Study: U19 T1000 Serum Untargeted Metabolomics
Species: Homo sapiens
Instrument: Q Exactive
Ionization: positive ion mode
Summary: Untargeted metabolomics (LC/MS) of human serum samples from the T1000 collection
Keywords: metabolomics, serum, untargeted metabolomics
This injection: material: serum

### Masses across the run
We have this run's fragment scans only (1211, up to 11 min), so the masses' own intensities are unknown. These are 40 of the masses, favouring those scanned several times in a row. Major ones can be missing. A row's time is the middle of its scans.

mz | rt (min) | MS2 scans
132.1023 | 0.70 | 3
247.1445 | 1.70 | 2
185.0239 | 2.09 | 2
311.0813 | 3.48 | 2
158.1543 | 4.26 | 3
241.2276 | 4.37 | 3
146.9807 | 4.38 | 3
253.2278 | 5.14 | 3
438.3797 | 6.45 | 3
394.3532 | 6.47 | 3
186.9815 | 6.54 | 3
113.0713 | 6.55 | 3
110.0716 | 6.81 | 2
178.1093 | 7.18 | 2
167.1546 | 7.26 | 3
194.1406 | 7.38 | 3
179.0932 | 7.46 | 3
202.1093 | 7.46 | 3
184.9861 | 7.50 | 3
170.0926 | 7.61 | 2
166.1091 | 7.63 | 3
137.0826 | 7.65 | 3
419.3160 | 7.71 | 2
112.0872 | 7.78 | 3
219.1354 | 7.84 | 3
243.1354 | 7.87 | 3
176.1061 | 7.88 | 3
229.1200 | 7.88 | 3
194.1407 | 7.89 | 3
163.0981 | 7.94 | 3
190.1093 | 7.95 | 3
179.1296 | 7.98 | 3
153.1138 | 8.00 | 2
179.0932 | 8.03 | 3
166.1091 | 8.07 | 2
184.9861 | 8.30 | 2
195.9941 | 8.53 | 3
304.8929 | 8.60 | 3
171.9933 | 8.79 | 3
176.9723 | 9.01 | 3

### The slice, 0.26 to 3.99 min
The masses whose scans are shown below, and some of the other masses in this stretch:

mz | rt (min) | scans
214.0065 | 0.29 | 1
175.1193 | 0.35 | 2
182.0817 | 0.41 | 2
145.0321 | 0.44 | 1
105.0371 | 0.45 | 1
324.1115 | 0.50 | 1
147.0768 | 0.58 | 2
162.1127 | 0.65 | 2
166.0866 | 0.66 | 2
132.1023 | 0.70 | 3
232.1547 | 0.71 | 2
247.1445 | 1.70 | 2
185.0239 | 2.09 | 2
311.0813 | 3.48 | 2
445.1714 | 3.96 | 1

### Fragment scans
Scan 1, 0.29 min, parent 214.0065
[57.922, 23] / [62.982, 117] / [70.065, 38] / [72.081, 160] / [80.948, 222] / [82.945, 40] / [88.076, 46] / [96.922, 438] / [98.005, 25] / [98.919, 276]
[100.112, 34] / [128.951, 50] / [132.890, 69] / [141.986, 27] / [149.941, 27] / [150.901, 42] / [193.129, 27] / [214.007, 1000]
Likely inorganic or metal-containing ion.

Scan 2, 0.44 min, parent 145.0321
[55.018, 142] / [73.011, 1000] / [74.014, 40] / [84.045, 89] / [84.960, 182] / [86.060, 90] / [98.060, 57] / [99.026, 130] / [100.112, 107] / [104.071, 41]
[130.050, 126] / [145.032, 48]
Best ion formula, uncertain: C6H9O2S+. This spectrum alone may not be enough to confirm it.
Fragment ions:
  55.018 C3H3O+ loss of C3H6OS
  73.011 C3H5S+ loss of C3H4O2
  99.026 C5H7S+ loss of CH2O2
  145.032 precursor

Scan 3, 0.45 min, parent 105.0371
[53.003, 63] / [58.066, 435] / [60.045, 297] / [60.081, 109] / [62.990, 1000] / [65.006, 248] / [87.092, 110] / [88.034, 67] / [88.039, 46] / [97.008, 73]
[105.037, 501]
Best ion formula, uncertain: C4H9OS+. This spectrum alone may not be enough to confirm it.
Fragment ions:
  62.990 CH3OS+ loss of C3H6
  65.006 CH5OS+ loss of C3H4
  105.037 precursor

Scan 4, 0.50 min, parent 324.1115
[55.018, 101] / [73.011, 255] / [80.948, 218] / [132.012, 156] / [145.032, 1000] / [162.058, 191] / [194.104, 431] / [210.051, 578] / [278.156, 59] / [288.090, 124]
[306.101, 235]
Best ion formula, uncertain: C12H22NO7S+.
Chance of each structure for C12H21NO7S [M+H]+:
  C=CCSCC(NCC1(O)OCC(O)C(O)C1O)C(=O)O (0.12)
  Entadamide A beta-D-glucopyranoside, CSC=CC(=O)NCCOC1OC(CO)C(O)C(O)C1O (0.04)
  other (0.84)
Fragment ions:
  55.018 C3H3O+
  73.011 C3H5S+
  132.012 C4H6NO2S+ loss of C8H16O5
  145.032 C6H9O2S+ loss of C6H13NO5
  162.058 C6H12NO2S+ loss of C6H10O5
  288.090 C12H18NO5S+ loss of 2 H2O
  306.101 C12H20NO6S+ loss of H2O

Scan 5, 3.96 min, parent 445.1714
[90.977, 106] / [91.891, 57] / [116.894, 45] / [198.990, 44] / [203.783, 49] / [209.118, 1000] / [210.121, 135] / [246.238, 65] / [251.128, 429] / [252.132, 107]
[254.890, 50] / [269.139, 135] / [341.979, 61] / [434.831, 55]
Best ion formula, uncertain: C20H29O11+. Another ion of the same compound would help confirm this.
Fragment ions:
  209.118 C12H17O3+
  251.128 C14H19O4+ loss of C6H10O7
  269.139 C14H21O5+ loss of C6H8O6

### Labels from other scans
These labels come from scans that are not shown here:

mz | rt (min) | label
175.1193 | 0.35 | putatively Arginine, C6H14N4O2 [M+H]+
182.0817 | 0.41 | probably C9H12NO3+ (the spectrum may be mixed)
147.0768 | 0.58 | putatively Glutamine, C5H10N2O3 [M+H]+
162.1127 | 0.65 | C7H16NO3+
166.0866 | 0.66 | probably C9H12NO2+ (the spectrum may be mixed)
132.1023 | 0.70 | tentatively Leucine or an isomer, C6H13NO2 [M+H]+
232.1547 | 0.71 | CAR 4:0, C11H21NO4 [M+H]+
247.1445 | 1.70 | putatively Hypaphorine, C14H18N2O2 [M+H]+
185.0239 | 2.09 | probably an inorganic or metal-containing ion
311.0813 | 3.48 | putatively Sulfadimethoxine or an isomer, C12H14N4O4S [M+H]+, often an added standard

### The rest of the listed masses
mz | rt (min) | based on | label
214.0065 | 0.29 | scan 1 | probably an inorganic or metal-containing ion
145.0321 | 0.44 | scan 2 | tentatively C6H9O2S+
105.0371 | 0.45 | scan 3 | tentatively C4H9OS+
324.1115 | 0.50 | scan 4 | tentatively C12H22NO7S+
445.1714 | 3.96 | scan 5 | tentatively C20H29O11+